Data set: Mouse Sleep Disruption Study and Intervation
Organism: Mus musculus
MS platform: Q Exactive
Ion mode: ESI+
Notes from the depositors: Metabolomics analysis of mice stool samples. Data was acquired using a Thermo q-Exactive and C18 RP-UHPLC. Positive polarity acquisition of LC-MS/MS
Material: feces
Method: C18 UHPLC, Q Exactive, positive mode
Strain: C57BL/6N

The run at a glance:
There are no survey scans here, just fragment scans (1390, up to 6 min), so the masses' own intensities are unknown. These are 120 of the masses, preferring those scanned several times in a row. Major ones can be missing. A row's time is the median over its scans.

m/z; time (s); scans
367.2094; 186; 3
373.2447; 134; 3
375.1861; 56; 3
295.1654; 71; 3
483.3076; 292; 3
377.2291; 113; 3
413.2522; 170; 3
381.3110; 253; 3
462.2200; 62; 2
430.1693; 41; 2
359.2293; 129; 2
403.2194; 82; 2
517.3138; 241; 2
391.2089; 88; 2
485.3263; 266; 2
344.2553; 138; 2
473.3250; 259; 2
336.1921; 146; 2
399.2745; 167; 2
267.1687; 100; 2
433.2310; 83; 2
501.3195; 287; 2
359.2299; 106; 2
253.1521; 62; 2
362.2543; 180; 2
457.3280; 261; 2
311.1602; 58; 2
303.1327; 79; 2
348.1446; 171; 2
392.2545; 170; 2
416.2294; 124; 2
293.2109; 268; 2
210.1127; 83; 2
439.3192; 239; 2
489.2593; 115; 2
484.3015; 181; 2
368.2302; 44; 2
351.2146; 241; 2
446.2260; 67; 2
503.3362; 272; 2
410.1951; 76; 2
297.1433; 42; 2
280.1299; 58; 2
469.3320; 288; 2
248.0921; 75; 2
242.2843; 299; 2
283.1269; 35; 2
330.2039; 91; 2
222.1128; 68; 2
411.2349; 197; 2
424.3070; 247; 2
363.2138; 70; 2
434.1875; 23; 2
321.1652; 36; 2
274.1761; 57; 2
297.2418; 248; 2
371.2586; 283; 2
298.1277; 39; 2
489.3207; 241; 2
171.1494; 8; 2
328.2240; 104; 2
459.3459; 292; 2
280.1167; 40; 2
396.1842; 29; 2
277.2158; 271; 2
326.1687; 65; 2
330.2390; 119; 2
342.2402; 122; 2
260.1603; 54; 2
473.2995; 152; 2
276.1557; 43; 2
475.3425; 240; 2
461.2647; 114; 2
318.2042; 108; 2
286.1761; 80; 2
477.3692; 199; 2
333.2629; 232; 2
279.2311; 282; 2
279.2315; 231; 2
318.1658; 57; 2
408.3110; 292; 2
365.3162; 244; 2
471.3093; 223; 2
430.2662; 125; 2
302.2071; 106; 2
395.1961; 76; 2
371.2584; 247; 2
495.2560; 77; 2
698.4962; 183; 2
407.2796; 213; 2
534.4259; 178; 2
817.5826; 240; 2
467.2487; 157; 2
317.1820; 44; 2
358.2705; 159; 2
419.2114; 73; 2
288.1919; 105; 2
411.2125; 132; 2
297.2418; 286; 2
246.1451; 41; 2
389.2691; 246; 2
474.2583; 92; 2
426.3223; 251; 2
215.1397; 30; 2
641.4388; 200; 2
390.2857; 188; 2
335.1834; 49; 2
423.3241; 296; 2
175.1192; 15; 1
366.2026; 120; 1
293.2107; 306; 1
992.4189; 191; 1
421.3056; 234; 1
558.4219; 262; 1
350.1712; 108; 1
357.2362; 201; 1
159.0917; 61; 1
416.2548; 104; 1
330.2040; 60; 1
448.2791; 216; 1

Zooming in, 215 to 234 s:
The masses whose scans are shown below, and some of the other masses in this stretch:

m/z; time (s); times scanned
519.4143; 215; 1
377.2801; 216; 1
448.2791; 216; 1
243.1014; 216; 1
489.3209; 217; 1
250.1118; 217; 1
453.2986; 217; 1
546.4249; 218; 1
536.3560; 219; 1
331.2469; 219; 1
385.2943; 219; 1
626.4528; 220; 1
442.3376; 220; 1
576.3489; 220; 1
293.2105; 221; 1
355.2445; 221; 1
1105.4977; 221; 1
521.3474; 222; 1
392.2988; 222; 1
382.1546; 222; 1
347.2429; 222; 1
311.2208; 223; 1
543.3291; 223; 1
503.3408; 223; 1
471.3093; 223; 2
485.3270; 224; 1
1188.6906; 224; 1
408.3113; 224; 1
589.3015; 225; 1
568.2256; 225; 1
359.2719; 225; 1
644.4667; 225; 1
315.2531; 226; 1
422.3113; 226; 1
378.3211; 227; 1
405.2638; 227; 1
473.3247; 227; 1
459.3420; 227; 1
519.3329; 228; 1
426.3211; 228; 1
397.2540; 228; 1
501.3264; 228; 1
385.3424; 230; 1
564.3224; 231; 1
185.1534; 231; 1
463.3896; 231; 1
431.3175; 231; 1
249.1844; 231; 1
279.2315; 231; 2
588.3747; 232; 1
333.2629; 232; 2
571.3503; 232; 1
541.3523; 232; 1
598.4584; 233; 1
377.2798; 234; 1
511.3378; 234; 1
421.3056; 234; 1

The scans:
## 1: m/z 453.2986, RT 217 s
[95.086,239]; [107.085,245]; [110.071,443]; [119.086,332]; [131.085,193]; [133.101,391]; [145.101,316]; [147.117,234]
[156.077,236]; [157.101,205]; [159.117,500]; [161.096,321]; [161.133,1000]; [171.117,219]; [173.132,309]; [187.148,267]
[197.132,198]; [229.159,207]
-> Small ions: 173.132 C13H17+, 171.117 C13H15+, 161.133 C12H17+, 159.117 C12H15+, 157.101 C12H13+, 147.117 C11H15+, 145.101 C11H13+, 133.101 C10H13+, 131.085 C10H11+, 119.086 C9H11+, 107.085 C8H11+, 95.086 C7H11+. Formula: undetermined. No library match.

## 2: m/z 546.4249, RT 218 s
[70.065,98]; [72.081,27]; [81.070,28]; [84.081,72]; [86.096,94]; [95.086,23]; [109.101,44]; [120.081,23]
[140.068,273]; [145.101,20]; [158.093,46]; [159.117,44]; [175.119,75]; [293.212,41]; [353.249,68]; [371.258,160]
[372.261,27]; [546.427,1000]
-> Small ions: 159.117 C12H15+, 145.101 C11H13+, 109.101 C8H13+, 95.086 C7H11+, 86.096 C5H12N+, 84.081 C5H10N+, 81.070 C6H9+, 72.081 C4H10N+, 70.065 C4H8N+. Possible markers: 86.096 (leucine or isoleucine immonium), 84.081 (lysine or pipecolate immonium), 70.065 (proline immonium). Formula: undetermined. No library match.

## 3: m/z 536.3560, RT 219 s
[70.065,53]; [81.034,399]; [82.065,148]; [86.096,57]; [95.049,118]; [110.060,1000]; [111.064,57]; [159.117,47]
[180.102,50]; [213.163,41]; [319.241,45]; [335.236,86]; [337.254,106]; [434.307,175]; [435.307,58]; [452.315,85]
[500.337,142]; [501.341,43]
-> Losses from the precursor: 2 H2O to 500.337. Small ions: 86.096 C5H12N+, 82.065 C5H8N+, 70.065 C4H8N+. Formula: undetermined. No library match.

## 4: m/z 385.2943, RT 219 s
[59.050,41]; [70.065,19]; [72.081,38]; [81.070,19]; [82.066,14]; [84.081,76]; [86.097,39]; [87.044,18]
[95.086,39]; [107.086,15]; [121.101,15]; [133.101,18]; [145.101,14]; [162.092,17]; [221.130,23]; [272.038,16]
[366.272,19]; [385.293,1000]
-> Small ions: 145.101 C11H13+, 133.101 C10H13+, 121.101 C9H13+, 107.086 C8H11+, 95.086 C7H11+, 87.044 C4H7O2+, 86.097 C5H12N+, 84.081 C5H10N+, 82.066 C5H8N+, 81.070 C6H9+, 72.081 C4H10N+, 70.065 C4H8N+, 59.050 C3H7O+. Possible markers: 86.097 (leucine or isoleucine immonium), 84.081 (lysine or pipecolate immonium), 70.065 (proline immonium). Formula: undetermined. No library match.

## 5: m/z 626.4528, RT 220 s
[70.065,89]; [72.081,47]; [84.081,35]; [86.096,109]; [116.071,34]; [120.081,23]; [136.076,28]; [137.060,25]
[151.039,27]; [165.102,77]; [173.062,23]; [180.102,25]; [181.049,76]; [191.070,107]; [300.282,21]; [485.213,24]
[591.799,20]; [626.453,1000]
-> Small ions: 136.076 C8H10NO+, 116.071 C5H10NO2+, 86.096 C5H12N+, 84.081 C5H10N+, 72.081 C4H10N+, 70.065 C4H8N+. Possible markers: 136.076 (tyrosine immonium), 86.096 (leucine or isoleucine immonium), 84.081 (lysine or pipecolate immonium). Tentative formulas, best first: C37H60N3O5+ 0.09. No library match.

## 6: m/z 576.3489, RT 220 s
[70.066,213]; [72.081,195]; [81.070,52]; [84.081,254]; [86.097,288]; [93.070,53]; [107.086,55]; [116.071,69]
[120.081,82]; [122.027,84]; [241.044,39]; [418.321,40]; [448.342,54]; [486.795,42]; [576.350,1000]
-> Small ions: 116.071 C5H10NO2+, 107.086 C8H11+, 93.070 C7H9+, 86.097 C5H12N+, 84.081 C5H10N+, 81.070 C6H9+, 72.081 C4H10N+, 70.066 C4H8N+. Possible markers: 86.097 (leucine or isoleucine immonium), 84.081 (lysine or pipecolate immonium), 70.066 (proline immonium). Formula: undetermined. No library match.

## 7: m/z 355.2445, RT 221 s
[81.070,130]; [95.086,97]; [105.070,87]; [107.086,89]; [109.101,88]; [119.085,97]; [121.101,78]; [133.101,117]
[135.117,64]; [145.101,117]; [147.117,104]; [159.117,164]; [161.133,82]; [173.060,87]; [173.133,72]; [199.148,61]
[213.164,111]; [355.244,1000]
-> Small ions: 173.133 C13H17+, 161.133 C12H17+, 159.117 C12H15+, 147.117 C11H15+, 145.101 C11H13+, 135.117 C10H15+, 133.101 C10H13+, 121.101 C9H13+, 119.085 C9H11+, 109.101 C8H13+, 107.086 C8H11+, 105.070 C8H9+, 95.086 C7H11+, 81.070 C6H9+. Formula: undetermined. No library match.

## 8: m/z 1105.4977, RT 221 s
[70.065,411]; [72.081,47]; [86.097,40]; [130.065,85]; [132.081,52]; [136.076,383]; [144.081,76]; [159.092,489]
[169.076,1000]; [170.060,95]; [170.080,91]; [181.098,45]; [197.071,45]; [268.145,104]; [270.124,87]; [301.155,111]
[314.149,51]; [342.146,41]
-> Small ions: 159.092 C10H11N2+, 144.081 C10H10N+, 132.081 C9H10N+, 130.065 C9H8N+, 70.065 C4H8N+. Possible markers: 159.092 (tryptophan immonium), 70.065 (proline immonium). Formula: undetermined. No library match.

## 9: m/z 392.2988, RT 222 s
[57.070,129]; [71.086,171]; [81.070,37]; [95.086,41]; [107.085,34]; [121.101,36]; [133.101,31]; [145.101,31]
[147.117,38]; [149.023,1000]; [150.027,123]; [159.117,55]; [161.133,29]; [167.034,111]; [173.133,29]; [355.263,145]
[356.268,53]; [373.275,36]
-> Small ions: 159.117 C12H15+, 71.086 C5H11+, 57.070 C4H9+. Formula: undetermined. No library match.

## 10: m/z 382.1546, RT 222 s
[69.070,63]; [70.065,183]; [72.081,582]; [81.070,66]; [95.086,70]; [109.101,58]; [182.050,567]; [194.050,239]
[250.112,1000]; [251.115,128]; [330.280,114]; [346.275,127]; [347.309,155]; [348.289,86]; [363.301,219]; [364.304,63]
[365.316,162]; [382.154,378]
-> Likely CSc1nc(NCC=C(C)C)c2ncn(C3OC(CO)C(O)C3O)c2n1 (C16H23N5O4S, [M+H]+). Estimated probability 0.75.
Peak assignments: 69.070 = C5H9+ from *CC=C(C)C; 70.065 = C4H8N+; 72.081 = C4H10N+; 81.070 = C6H9+; 95.086 = C7H11+; 109.101 = C8H13+; 182.050 = C6H8N5S+; 250.112 = C11H16N5S+ from *n1cnc2c(NCC=C(C)C)nc(SC)nc21; 382.154 = C16H24N5O4S+ precursor
Candidates for C16H23N5O4S [M+H]+, with the chance of each: 75% CSc1nc(NCC=C(C)C)c2ncn(C3OC(CO)C(O)C3O)c2n1; 25% something else

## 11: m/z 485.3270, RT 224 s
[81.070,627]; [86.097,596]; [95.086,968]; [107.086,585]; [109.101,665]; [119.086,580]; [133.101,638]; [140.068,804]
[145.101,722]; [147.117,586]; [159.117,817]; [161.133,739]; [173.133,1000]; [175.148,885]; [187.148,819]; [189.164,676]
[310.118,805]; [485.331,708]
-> Small ions: 173.133 C13H17+, 161.133 C12H17+, 159.117 C12H15+, 147.117 C11H15+, 145.101 C11H13+, 133.101 C10H13+, 119.086 C9H11+, 109.101 C8H13+, 107.086 C8H11+, 95.086 C7H11+, 86.097 C5H12N+, 81.070 C6H9+. Possible markers: 86.097 (leucine or isoleucine immonium). Tentative formulas, best first: C31H41N4O+ 0.15. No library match.

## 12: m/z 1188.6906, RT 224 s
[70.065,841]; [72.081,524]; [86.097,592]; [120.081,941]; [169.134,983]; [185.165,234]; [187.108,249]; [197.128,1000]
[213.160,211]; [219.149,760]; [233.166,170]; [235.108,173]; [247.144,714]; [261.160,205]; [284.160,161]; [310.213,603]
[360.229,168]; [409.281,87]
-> Small ions: 86.097 C5H12N+, 72.081 C4H10N+, 70.065 C4H8N+. Possible markers: 86.097 (leucine or isoleucine immonium), 70.065 (proline immonium). Formula: undetermined. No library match.

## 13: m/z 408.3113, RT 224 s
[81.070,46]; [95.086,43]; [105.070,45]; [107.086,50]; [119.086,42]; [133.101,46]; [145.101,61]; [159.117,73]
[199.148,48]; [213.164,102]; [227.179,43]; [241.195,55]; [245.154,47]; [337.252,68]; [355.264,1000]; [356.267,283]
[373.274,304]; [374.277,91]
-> [M+NH4]+ of C24H38O4; a weak lead is 7alpha-hydroxy-3-oxo-5beta-cholan-24-oate, CC(CCC(=O)O)C1CCC2C3C(O)CC4CC(=O)CCC4(C)C3CCC12C or something close to it. Estimated probability 0.69.
Peak assignments: 81.070 = C6H9+; 95.086 = C7H11+; 105.070 = C8H9+; 107.086 = C8H11+; 119.086 = C9H11+; 133.101 = C10H13+; 145.101 = C11H13+; 159.117 = C12H15+; 199.148 = C15H19+; 213.164 = C16H21+; 337.252 = C24H33O+; 355.264 = C24H35O2+; 373.274 = C24H37O3+

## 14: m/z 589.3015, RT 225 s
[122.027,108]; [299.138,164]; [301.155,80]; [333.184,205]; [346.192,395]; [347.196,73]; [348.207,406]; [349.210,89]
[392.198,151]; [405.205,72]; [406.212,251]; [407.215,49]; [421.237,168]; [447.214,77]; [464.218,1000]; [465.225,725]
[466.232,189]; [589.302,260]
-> Likely formula C33H40N4O6 ([M+H]+, ion C33H41N4O6+). Estimated probability 0.83. Likely class: Tetrapyrroles and derivatives.
Peak assignments: 299.138 = C17H19N2O3+; 301.155 = C17H21N2O3+; 346.192 = C22H24N3O+; 348.207 = C22H26N3O+; 392.198 = C23H26N3O3+; 405.205 = C26H29O4+; 406.212 = C24H28N3O3+; 447.214 = C28H31O5+; 464.218 = C26H30N3O5+; 465.225 = C28H33O6+; 466.232 = C26H32N3O5+; 589.302 = C33H41N4O6+ precursor
Candidates for C33H40N4O6 [M+H]+, with the chance of each: 10% CC=C1C(=CC2=NC(=Cc3[nH]c(CC4NC(=O)C(CC)=C4C)c(C)c3CCC(=O)O)C(CCC(=O)O)=C2C)NC(=O)C1C (in silico); 90% something else

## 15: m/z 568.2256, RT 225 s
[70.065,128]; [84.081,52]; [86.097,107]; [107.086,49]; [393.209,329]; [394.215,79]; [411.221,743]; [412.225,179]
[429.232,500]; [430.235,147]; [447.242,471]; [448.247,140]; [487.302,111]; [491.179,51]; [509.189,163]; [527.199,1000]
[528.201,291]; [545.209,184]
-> Small ions: 86.097 C5H12N+, 84.081 C5H10N+, 70.065 C4H8N+. Formula: undetermined. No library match.

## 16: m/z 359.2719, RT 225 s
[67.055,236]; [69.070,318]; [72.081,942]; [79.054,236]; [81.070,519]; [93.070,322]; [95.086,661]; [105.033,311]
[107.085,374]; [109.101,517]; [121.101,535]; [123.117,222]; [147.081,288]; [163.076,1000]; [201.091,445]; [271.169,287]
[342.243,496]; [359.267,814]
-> Tentative formulas, best first: C19H39N2O2S+ 0.63. Top candidate: [M+H]+ of C19H38N2O2S. If C19H39N2O2S+: assigned product ions: 163.076 C10H11O2+, 147.081 C10H11O+, 123.117 C9H15+, 121.101 C9H13+, 109.101 C8H13+, 107.085 C8H11+, 105.033 C7H5O+, 95.086 C7H11+, 93.070 C7H9+, 81.070 C6H9+, 79.054 C6H7+, 72.081 C4H10N+, 69.070 C5H9+, 67.055 C5H7+. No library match.

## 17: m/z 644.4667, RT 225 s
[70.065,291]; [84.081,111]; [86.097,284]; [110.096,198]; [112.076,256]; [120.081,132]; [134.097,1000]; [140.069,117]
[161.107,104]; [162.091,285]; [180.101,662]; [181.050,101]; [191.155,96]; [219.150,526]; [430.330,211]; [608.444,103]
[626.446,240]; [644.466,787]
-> Losses from the precursor: 2 H2O to 608.444. Small ions: 161.107 C10H13N2+, 134.097 C9H12N+, 110.096 C7H12N+, 86.097 C5H12N+, 84.081 C5H10N+, 70.065 C4H8N+. Possible markers: 86.097 (leucine or isoleucine immonium), 70.065 (proline immonium). Tentative formulas, best first: C34H66N3O6S+ 0.09. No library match.

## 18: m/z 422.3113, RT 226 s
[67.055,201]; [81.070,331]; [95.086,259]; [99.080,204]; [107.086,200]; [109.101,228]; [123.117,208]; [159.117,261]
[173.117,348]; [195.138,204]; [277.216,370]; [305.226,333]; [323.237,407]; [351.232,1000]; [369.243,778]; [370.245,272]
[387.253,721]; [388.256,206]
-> The ion is C21H44NO7+. Estimated probability 0.95. Likely class: Fatty Acyls. A better scan would help confirm this.
Peak assignments: 67.055 = C5H7+; 81.070 = C6H9+; 95.086 = C7H11+; 99.080 = C6H11O+; 107.086 = C8H11+; 109.101 = C8H13+; 123.117 = C9H15+; 159.117 = C12H15+; 173.117 = C9H17O3+; 195.138 = C12H19O2+; 277.216 = C18H29O2+

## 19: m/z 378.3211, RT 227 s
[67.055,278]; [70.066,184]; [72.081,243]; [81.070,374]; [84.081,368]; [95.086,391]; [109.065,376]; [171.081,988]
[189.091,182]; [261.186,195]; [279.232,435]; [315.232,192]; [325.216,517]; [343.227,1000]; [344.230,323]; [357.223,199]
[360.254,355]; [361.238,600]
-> Ion formula probably C20H44NO5+. A better scan would help confirm this.

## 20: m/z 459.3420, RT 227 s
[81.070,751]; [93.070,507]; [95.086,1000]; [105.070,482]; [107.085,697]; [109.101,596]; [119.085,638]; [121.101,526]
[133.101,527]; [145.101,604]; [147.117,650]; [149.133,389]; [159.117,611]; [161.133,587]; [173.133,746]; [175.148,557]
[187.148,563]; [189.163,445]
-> Ion formula probably C24H47N2O6+. This ion alone may not settle the call. Estimated probability 0.81.
Peak assignments: 81.070 = C6H9+; 93.070 = C7H9+; 95.086 = C7H11+; 105.070 = C8H9+; 107.085 = C8H11+; 109.101 = C8H13+; 119.085 = C9H11+; 121.101 = C9H13+; 133.101 = C10H13+; 145.101 = C11H13+; 147.117 = C11H15+; 149.133 = C11H17+; 159.117 = C12H15+; 161.133 = C12H17+; 173.133 = C13H17+; 175.148 = C13H19+; 187.148 = C14H19+; 189.163 = C14H21+

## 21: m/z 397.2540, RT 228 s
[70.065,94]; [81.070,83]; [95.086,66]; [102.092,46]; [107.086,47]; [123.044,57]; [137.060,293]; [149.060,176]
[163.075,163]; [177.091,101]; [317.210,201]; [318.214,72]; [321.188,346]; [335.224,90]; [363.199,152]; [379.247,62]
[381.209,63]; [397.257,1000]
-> Small ions: 107.086 C8H11+, 95.086 C7H11+, 81.070 C6H9+, 70.065 C4H8N+. Possible markers: 70.065 (proline immonium). Formula: undetermined. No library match.

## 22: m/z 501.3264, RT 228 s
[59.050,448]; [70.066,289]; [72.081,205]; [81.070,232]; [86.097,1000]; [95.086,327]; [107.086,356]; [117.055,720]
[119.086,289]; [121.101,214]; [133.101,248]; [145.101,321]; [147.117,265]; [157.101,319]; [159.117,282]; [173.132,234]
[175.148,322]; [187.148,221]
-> Small ions: 173.132 C13H17+, 159.117 C12H15+, 157.101 C12H13+, 147.117 C11H15+, 145.101 C11H13+, 133.101 C10H13+, 121.101 C9H13+, 119.086 C9H11+, 117.055 C5H9O3+, 107.086 C8H11+, 95.086 C7H11+, 86.097 C5H12N+, 81.070 C6H9+, 72.081 C4H10N+, 70.066 C4H8N+, 59.050 C3H7O+. Possible markers: 86.097 (leucine or isoleucine immonium), 70.066 (proline immonium). Formula: undetermined. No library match.

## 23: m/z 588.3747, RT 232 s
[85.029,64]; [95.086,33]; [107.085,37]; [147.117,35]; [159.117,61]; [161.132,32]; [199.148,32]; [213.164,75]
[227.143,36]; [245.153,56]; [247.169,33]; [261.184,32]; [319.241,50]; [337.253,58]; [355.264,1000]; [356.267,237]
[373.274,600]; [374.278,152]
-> Likely formula C30H50O10 ([M+NH4]+, ion C30H54NO10+). Much of the strong signal is not assigned to this ion.

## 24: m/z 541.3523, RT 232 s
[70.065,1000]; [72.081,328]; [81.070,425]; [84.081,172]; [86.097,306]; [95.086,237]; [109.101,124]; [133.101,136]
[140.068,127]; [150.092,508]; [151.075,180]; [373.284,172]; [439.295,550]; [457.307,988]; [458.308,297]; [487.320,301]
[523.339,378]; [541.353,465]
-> Losses from the precursor: 3 H2O to 487.320. Small ions: 133.101 C10H13+, 109.101 C8H13+, 95.086 C7H11+, 86.097 C5H12N+, 84.081 C5H10N+, 81.070 C6H9+, 72.081 C4H10N+, 70.065 C4H8N+. Possible markers: 86.097 (leucine or isoleucine immonium), 84.081 (lysine or pipecolate immonium), 70.065 (proline immonium). Tentative formulas, best first: C25H53N2O8S+ 0.22. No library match.

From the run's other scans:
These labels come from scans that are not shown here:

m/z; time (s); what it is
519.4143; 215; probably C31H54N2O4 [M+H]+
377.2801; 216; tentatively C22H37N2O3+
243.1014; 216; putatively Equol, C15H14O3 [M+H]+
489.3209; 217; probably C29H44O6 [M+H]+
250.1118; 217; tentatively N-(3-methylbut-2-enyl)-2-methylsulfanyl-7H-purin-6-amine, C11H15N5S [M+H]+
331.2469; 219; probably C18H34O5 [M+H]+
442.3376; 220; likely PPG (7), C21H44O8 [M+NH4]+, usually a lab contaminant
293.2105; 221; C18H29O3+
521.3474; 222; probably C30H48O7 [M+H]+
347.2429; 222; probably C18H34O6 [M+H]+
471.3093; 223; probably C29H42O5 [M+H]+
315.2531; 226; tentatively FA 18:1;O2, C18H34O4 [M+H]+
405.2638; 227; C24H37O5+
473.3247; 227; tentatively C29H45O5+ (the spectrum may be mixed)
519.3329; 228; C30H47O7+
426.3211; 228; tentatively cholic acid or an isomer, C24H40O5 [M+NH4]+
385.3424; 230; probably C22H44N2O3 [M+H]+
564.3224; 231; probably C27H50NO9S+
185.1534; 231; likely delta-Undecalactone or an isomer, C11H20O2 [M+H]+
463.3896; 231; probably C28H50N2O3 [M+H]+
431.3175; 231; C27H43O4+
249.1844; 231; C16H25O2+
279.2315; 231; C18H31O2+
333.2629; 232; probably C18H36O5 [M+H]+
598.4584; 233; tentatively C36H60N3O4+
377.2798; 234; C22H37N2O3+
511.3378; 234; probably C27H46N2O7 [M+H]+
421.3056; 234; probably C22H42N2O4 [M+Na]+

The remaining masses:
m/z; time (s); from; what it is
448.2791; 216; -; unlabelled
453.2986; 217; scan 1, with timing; probably [M+H-2H2O]+ of the molecule that gives 489.3209 (C29H44O6)
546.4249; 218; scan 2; unlabelled
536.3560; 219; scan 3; unlabelled
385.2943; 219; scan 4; unlabelled
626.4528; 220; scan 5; unlabelled
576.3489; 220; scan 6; unlabelled
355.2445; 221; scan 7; unlabelled
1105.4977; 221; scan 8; unlabelled
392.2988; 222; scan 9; unlabelled
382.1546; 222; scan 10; likely CSc1nc(NCC=C(C)C)c2ncn(C3OC(CO)C(O)C3O)c2n1, C16H23N5O4S [M+H]+
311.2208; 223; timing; probably [M+H-2H2O]+ of the molecule that gives 347.2429 (C18H34O6)
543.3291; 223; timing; probably [M+Na]+ of the molecule that gives 521.3474 (C30H48O7)
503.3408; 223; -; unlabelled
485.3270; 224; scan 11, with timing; probably [M+H-2H2O]+ of the molecule that gives 521.3474 (C30H48O7)
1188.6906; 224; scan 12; unlabelled
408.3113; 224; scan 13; tentatively 7alpha-hydroxy-3-oxo-5beta-cholan-24-oate or an isomer, C24H38O4 [M+NH4]+
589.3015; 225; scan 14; probably C33H40N4O6 [M+H]+
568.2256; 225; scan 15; unlabelled
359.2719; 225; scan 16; unlabelled
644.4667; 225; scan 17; unlabelled
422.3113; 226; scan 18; probably C21H44NO7+
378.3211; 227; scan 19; tentatively C20H44NO5+
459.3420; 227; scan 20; tentatively C24H47N2O6+
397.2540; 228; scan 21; unlabelled
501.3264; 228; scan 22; unlabelled
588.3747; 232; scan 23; probably C30H50O10 [M+NH4]+ (the spectrum may be mixed)
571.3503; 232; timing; probably [M+H]+ of the molecule that gives 588.3747 (C30H50O10)
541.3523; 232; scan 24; unlabelled

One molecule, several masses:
- At 217 s, 2 masses probably come from one molecule, C29H44O6: 489.3209 [M+H]+ and 453.2986 [M+H-2H2O]+.
- At 222 s, 3 masses probably come from one molecule, C30H48O7: 521.3474 [M+H]+, 543.3291 [M+Na]+ and 485.3270 [M+H-2H2O]+.
- At 222 s, 2 masses probably come from one molecule, C18H34O6: 347.2429 [M+H]+ and 311.2208 [M+H-2H2O]+.
- At 232 s, 2 masses probably come from one molecule, C30H50O10: 588.3747 [M+NH4]+ and 571.3503 [M+H]+.